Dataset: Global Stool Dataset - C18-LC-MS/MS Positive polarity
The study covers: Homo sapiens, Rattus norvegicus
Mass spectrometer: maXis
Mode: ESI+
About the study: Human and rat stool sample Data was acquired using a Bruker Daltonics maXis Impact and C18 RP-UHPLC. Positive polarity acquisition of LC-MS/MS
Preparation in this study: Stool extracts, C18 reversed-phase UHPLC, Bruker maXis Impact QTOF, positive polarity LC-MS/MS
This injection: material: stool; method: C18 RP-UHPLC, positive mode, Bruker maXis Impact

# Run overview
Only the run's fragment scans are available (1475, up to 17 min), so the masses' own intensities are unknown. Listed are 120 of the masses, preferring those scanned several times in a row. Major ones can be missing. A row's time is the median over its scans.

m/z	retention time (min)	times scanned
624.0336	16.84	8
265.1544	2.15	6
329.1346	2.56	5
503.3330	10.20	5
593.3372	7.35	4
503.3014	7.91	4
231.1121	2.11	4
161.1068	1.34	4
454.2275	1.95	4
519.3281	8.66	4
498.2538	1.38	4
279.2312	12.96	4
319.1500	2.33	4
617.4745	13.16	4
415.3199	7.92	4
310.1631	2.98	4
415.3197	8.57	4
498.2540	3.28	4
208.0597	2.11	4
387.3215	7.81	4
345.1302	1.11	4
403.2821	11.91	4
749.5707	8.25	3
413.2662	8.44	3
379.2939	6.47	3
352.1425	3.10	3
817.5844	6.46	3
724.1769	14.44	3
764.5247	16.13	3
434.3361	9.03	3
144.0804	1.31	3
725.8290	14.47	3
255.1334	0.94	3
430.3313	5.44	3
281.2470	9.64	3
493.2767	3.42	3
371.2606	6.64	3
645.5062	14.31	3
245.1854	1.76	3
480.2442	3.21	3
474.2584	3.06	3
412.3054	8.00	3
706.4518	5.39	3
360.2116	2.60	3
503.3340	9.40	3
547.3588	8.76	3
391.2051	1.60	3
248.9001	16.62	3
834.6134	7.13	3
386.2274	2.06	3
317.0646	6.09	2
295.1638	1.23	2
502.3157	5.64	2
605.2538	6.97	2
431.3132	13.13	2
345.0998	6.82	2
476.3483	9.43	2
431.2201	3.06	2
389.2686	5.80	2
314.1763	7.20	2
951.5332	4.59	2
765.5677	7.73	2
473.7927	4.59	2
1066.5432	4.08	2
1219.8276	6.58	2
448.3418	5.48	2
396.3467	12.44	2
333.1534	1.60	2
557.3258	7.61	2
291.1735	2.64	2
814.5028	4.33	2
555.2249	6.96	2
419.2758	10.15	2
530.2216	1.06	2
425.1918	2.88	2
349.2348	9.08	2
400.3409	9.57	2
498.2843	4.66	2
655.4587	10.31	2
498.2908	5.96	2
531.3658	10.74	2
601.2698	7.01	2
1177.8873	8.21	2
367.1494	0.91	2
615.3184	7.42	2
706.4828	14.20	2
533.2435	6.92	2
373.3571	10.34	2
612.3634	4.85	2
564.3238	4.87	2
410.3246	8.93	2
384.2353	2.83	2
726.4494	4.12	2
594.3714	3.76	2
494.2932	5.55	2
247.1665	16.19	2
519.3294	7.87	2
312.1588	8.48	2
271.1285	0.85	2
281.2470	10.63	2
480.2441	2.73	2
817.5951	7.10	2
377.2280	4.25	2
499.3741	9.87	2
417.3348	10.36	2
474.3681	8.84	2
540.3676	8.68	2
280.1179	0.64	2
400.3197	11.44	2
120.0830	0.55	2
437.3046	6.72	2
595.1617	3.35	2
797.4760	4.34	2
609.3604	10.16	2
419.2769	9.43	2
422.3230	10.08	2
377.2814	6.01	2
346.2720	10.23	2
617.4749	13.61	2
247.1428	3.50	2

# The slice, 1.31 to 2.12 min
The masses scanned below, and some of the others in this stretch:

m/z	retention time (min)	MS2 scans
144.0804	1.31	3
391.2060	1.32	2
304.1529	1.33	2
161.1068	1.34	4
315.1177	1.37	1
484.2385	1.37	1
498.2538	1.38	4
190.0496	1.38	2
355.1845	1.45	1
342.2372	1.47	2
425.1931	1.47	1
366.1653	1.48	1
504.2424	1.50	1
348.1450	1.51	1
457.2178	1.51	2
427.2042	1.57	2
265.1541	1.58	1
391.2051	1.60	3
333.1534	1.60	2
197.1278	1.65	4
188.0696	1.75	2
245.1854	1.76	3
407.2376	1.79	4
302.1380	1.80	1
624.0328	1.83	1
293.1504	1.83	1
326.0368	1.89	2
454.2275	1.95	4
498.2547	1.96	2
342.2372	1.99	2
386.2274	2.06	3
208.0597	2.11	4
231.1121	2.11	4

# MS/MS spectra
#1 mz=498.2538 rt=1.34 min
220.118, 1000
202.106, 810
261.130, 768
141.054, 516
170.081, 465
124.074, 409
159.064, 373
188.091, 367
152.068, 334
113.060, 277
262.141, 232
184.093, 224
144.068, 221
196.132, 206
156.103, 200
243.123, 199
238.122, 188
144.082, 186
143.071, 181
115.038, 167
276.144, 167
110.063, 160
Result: Formula candidates: C25H40NO7S+, score 0.26.

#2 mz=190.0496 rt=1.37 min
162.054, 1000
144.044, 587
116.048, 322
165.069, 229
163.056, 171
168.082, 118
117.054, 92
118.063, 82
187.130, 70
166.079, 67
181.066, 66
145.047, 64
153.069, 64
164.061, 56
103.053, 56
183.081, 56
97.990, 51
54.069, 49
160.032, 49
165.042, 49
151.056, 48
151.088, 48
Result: Ion C10H8NO3+, likely [M+H]+ of C10H7NO3; structure open.
Peak formulas, by exact mass: 103.053 C8H7+ (C2HNO3 lost) | 116.048 C8H6N+ (C2H2O3 lost) | 118.063 C8H8N+ (C2O3 lost) | 144.044 C9H6NO+ (CH2O2 lost) | 162.054 C9H8NO2+ (CO lost)

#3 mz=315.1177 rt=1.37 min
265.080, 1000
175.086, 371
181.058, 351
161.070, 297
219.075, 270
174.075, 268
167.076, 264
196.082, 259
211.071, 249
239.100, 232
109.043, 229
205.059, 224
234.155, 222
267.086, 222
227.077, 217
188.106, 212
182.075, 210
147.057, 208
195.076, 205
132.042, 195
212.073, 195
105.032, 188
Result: Tentative composition C13H19N2O7+.
Peak formulas, by exact mass: 105.032 C7H5O+ | 147.057 C8H7N2O+ (C5H12O6 lost) | 161.070 C9H9N2O+ (C4H10O6 lost) | 174.075 C7H12NO4+ (C6H7NO3 lost) | 175.086 C10H11N2O+ (C3H8O6 lost) | 188.106 C12H14NO+ (CH5NO6 lost) | 195.076 C9H11N2O3+ (C4H8O4 lost) | 196.082 C6H14NO6+ (C7H5NO lost) | 205.059 C10H9N2O3+ | 211.071 C9H11N2O4+ (C4H8O3 lost) | 219.075 C11H11N2O3+ | 265.080 C12H13N2O5+
Candidates for C13H18N2O7 [M+H]+, with the chance of each: 0.12 CC(=O)OC(CO)COc1ccc(NCCO)c([N+](=O)[O-])c1 (in silico) | 0.88 something else

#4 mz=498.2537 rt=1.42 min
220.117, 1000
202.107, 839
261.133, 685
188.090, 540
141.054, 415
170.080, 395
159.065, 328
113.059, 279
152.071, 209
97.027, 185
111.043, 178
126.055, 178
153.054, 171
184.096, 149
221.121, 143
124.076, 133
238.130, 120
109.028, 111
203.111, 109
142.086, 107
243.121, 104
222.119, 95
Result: Formula candidates: C21H40NO12+, score 0.30; C25H40NO7S+, score 0.16.

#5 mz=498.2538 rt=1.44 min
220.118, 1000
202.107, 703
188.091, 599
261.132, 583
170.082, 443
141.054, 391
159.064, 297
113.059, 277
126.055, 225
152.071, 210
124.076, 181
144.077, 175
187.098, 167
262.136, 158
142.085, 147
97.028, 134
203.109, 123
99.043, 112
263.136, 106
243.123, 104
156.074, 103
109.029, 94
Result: Formula candidates: C21H40NO12+, score 0.47; C25H40NO7S+, score 0.28; C28H36NO7+, score 0.21.

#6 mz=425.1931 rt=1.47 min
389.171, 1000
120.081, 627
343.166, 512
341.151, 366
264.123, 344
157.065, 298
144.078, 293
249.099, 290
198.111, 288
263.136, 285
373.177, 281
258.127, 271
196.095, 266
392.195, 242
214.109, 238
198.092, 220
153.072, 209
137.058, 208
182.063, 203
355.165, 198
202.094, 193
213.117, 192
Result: Tentative composition C20H29N2O8+. A better scan would help confirm this.
Peak formulas, by exact mass: 120.081 C8H10N+ | 137.058 C8H9O2+ | 157.065 C11H9O+ | 196.095 C10H14NO3+ | 198.092 C13H12NO+ | 198.111 C10H16NO3+ | 258.127 C19H16N+ | 264.123 C14H18NO4+ (C6H11NO4 lost) | 341.151 C19H21N2O4+ | 343.166 C19H23N2O4+ | 389.171 C20H25N2O6+ (2 H2O lost)
Candidates for C20H28N2O8 [M+H]+, with the chance of each: 0.10 O=C(O)C(Cc1ccccc1)NC(=O)C1CCCN1CC(=O)C(O)C(O)C(O)CO (in silico) | 0.03 O=C(O)C(Cc1ccccc1)NC(=O)C1CCCN1CC1(O)OC(CO)C(O)C1O (in silico) | 0.87 something else

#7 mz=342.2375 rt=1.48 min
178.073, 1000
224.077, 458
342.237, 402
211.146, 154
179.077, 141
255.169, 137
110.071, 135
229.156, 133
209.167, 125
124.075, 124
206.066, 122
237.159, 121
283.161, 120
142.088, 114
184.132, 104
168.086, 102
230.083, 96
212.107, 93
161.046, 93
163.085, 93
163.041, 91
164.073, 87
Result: Losses from the precursor: C3H9N to 283.161. Small ions: 142.088 C7H12NO2+.

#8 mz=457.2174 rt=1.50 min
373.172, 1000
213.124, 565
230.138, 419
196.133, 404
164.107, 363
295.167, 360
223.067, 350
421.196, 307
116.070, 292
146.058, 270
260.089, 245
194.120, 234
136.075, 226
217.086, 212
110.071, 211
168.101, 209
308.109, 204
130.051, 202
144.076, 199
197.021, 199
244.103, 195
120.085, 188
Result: Losses from the precursor: 2 H2O to 421.196, C6H10O5 to 295.167. Small ions: 116.070 C5H10NO2+.

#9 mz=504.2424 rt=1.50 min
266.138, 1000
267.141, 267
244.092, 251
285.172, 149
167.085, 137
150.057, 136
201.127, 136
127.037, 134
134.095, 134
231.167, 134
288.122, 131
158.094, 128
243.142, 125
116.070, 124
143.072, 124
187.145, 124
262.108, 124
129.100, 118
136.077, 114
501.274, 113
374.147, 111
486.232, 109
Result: Losses from the precursor: H2O to 486.232. Small ions: 116.070 C5H10NO2+.

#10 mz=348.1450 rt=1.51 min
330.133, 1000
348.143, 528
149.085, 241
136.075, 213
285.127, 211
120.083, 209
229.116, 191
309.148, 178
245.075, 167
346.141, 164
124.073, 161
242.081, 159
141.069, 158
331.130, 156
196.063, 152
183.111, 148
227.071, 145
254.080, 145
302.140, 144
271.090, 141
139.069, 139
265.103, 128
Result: Tentative composition C18H22NO6+.

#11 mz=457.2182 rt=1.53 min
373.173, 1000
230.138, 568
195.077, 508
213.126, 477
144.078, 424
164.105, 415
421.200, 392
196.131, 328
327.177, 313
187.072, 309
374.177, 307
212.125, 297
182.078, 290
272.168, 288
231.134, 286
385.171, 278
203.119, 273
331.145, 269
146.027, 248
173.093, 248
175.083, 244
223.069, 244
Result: Unassigned.

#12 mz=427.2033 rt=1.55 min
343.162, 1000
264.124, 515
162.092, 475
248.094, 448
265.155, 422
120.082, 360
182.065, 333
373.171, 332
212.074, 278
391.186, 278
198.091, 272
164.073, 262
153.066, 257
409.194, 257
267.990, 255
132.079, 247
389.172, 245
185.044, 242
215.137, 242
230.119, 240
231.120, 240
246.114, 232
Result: Losses from the precursor: H2O to 409.194, 3 H2O to 373.171.

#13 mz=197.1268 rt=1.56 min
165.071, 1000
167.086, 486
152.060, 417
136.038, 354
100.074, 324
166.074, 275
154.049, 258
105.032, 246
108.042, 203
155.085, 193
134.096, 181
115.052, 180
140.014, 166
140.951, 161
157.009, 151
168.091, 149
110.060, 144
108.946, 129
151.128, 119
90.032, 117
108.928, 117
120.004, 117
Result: Not annotated.

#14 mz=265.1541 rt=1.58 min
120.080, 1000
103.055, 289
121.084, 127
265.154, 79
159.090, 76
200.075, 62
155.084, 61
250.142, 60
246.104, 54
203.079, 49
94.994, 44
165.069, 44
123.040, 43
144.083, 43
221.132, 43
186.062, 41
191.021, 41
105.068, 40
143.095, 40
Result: Ion C14H21N2O3+, likely [M+H]+ of C14H20N2O3; structure open. Class: Carboxylic acids and derivatives.
Peak formulas, by exact mass: 103.055 C8H7+ (C6H14N2O3 lost) | 105.068 C8H9+ (C6H12N2O3 lost) | 120.080 C8H10N+ (C6H11NO3 lost) | 155.084 C12H11+ | 159.090 C10H11N2+ (C4H10O3 lost) | 165.069 C13H9+ | 203.079 C11H11N2O2+ | 265.154 precursor

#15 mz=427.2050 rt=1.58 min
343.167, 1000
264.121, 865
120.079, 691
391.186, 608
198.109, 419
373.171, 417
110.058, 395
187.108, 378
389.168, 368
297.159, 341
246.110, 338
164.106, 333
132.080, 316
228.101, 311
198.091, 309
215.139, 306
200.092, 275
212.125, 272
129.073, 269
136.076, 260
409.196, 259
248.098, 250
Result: Losses from the precursor: H2O to 409.196, 2 H2O to 391.186, 3 H2O to 373.171.

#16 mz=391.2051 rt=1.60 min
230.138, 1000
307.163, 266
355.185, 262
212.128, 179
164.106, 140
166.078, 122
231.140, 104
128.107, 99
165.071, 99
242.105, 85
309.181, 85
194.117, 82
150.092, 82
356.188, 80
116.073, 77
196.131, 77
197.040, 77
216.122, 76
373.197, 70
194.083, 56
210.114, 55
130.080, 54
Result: Ion C17H31N2O8+, likely [M+H]+ of C17H30N2O8; structure open. Class: Carboxylic acids and derivatives.
Peak formulas, by exact mass: 128.107 C7H14NO+ | 150.092 C9H12NO+ | 164.106 C10H14NO+ | 165.071 C13H9+ | 194.117 C11H16NO2+ (C6H15NO6 lost) | 196.131 C11H18NO2+ (C6H13NO6 lost) | 212.128 C11H18NO3+ (C6H13NO5 lost) | 216.122 C10H18NO4+ (C7H13NO4 lost) | 230.138 C11H20NO4+ (C6H11NO4 lost) | 307.163 C16H23N2O4+ | 309.181 C16H25N2O4+ | 355.185 C17H27N2O6+ (2 H2O lost) | 373.197 C17H29N2O7+ (H2O lost)
Candidates for C17H30N2O8 [M+H]+, with the chance of each: 0.17 CC(C)CC(NCC(=O)C(O)C(O)C(O)CO)C(=O)N1CCCC1C(=O)O (in silico) | 0.03 CCC(C)C(NCC(=O)C(O)C(O)C(O)CO)C(=O)N1CCCC1C(=O)O (in silico) | 0.80 something else

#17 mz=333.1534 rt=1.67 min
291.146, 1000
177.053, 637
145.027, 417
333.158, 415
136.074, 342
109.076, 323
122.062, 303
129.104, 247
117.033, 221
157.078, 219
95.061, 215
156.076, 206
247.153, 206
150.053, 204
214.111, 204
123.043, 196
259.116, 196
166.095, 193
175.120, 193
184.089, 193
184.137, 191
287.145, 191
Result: [M+H]+ of C16H20N4O4; a weak lead is CC(N)C(=O)NC(Cc1c[nH]c2ccccc12)C(=O)NCC(=O)O or something close to it. A better scan would help confirm this.
Peak formulas, by exact mass: 95.061 C5H7N2+ | 109.076 C6H9N2+ | 117.033 C8H5O+ | 122.062 C7H8NO+ | 123.043 C7H7O2+ | 136.074 C8H10NO+ (C8H11N3O3 lost) | 145.027 C9H5O2+ (C7H16N4O2 lost) | 156.076 C6H10N3O2+ (C10H11NO2 lost) | 175.120 C6H15N4O2+ (C10H6O2 lost) | 247.153 C13H19N4O+ (C3H2O3 lost) | 259.116 C13H15N4O2+ (C3H6O2 lost) | 291.146 C14H19N4O3+ (C2H2O lost) | 333.158 precursor

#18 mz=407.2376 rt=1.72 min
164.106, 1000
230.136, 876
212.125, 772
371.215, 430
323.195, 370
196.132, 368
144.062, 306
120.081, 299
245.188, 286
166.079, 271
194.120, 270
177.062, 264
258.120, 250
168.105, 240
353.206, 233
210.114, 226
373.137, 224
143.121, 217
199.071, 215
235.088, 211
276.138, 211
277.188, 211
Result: Tentative composition C18H35N2O8+. A better scan would help confirm this.
Peak formulas, by exact mass: 120.081 C8H10N+ | 164.106 C10H14NO+ | 194.120 C11H16NO2+ | 196.132 C11H18NO2+ | 199.071 C8H11N2O4+ | 210.114 C11H16NO3+ | 212.125 C11H18NO3+ (C7H17NO5 lost) | 230.136 C11H20NO4+ (C7H15NO4 lost) | 323.195 C17H27N2O4+ | 353.206 C18H29N2O5+ (3 H2O lost) | 371.215 C18H31N2O6+ (2 H2O lost)

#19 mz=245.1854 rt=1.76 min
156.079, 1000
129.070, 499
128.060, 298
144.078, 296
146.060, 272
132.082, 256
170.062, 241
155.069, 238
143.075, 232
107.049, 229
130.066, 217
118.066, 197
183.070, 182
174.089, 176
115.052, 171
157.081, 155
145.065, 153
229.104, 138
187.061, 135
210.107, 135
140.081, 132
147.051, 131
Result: Formula candidates: C12H25N2O3+, score 0.21.

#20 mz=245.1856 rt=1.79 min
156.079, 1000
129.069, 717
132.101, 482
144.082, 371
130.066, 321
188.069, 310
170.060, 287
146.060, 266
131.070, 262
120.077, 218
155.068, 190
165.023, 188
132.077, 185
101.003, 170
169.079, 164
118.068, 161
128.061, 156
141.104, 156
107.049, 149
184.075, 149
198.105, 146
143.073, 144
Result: Small ions: 141.104 C7H13N2O+. Formula candidates: C12H25N2O3+, score 0.21.

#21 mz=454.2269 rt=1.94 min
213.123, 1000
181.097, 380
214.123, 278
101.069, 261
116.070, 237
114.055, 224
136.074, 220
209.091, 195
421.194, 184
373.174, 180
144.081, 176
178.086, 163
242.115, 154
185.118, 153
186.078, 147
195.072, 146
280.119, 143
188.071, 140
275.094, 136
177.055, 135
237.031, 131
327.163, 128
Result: Small ions: 116.070 C5H10NO2+, 114.055 C5H8NO2+.

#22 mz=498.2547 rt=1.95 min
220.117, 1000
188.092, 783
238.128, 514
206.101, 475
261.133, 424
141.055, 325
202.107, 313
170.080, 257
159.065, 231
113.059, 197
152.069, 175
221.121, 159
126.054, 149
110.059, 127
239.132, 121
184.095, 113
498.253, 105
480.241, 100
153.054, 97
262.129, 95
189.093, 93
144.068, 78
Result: Losses from the precursor: H2O to 480.241. Formula candidates: C21H40NO12+, score 0.62; C28H36NO7+, score 0.28. Top candidate: [M+H]+ of C21H39NO12. Assuming C21H40NO12+: assigned ions: 480.241 C21H38NO11+, 262.129 C11H20NO6+, 261.133 C12H21O6+, 238.128 C9H20NO6+, 220.117 C9H18NO5+, 206.101 C8H16NO5+, 202.107 C9H16NO4+, 188.092 C8H14NO4+, 184.095 C9H14NO3+, 170.080 C8H12NO3+, 159.065 C7H11O4+, 153.054 C8H9O3+, 152.069 C8H10NO2+, 141.055 C7H9O3+, 126.054 C6H8NO2+, 113.059 C6H9O2+, 110.059 C6H8NO+.

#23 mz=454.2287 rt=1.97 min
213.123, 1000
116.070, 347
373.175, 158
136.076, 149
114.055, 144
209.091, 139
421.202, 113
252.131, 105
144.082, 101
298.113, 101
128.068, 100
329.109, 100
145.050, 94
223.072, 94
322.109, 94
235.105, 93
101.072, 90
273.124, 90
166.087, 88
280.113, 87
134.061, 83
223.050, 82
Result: Small ions: 116.070 C5H10NO2+, 101.072 C4H9N2O+. Formula candidates: C24H32N5O2S+, score 0.11.

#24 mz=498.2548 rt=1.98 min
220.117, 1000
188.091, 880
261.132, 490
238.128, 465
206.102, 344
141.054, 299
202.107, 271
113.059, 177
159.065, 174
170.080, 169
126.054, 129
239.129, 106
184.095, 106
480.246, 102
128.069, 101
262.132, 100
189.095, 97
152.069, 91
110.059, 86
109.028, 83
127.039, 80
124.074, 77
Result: Losses from the precursor: H2O to 480.246. Formula candidates: C21H40NO12+, score 0.69; C25H40NO7S+, score 0.24. Top candidate: [M+H]+ of C21H39NO12. Assuming C21H40NO12+: fragment formulas: 480.246 C21H38NO11+, 261.132 C12H21O6+, 238.128 C9H20NO6+, 220.117 C9H18NO5+, 206.102 C8H16NO5+, 202.107 C9H16NO4+, 188.091 C8H14NO4+, 184.095 C9H14NO3+, 170.080 C8H12NO3+, 159.065 C7H11O4+, 152.069 C8H10NO2+, 141.054 C7H9O3+, 128.069 C6H10NO2+, 127.039 C6H7O3+, 126.054 C6H8NO2+, 124.074 C7H10NO+, 113.059 C6H9O2+, 110.059 C6H8NO+, 109.028 C6H5O2+.

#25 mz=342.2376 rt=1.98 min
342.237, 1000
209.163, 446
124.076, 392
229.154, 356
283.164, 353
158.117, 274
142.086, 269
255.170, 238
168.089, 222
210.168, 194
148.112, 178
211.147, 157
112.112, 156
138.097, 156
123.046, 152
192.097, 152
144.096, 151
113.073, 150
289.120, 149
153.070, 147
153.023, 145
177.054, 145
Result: Losses from the precursor: C3H9N to 283.164. Small ions: 112.112 C7H14N+. Formula candidates: C17H32N3O4+, score 0.09.

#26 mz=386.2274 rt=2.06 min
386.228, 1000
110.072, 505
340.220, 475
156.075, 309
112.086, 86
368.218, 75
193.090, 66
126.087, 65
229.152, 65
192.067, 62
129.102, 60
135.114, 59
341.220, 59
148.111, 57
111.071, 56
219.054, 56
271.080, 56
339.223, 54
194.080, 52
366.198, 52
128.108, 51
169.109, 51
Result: Losses from the precursor: H2O to 368.218, CH2O2 to 340.220. Small ions: 128.108 C7H14NO+. Formula candidates: C18H32N3O6+, score 0.49. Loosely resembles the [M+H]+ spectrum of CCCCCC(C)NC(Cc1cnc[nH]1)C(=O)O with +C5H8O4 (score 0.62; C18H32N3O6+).

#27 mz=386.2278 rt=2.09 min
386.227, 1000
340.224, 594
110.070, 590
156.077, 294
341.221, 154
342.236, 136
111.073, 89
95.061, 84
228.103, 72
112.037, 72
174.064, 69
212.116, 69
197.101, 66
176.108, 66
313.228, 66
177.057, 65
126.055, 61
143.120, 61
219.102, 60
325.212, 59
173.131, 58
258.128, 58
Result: Losses from the precursor: CO2 to 342.236, CH2O2 to 340.224. Small ions: 95.061 C5H7N2+.

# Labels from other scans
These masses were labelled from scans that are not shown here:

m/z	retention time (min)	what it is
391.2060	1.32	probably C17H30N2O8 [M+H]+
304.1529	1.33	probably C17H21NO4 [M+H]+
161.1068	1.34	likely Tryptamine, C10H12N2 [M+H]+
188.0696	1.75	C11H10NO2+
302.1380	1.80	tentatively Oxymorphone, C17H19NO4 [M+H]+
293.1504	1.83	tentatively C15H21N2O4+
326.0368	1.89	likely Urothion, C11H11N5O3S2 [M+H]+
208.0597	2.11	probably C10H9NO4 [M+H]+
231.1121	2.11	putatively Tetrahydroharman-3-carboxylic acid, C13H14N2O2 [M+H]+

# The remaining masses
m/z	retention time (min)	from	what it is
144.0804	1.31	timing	probably [M+H-NH3]+ of the molecule that gives 161.1068 (likely Tryptamine)
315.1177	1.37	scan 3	tentatively C13H19N2O7+
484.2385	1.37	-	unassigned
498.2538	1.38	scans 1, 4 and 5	unassigned
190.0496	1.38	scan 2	probably C10H7NO3 [M+H]+
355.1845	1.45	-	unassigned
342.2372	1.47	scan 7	unassigned
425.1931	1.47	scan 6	tentatively C20H29N2O8+
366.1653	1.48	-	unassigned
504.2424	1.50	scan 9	unassigned
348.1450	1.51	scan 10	tentatively C18H22NO6+
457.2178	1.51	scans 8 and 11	unassigned
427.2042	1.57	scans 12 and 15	unassigned
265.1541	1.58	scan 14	probably C14H20N2O3 [M+H]+
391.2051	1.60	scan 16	probably C17H30N2O8 [M+H]+
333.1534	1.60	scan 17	tentatively CC(N)C(=O)NC(Cc1c[nH]c2ccccc12)C(=O)NCC(=O)O or an isomer, C16H20N4O4 [M+H]+
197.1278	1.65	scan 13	unassigned
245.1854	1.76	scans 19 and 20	unassigned
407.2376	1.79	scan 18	tentatively C18H35N2O8+
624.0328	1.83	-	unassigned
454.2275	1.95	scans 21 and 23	unassigned
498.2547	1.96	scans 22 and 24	unassigned
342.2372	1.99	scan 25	unassigned
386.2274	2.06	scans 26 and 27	unassigned

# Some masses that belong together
- At 1.34 min, 2 masses probably come from one molecule, likely Tryptamine (C10H12N2): 161.1068 [M+H]+ and 144.0804 [M+H-NH3]+.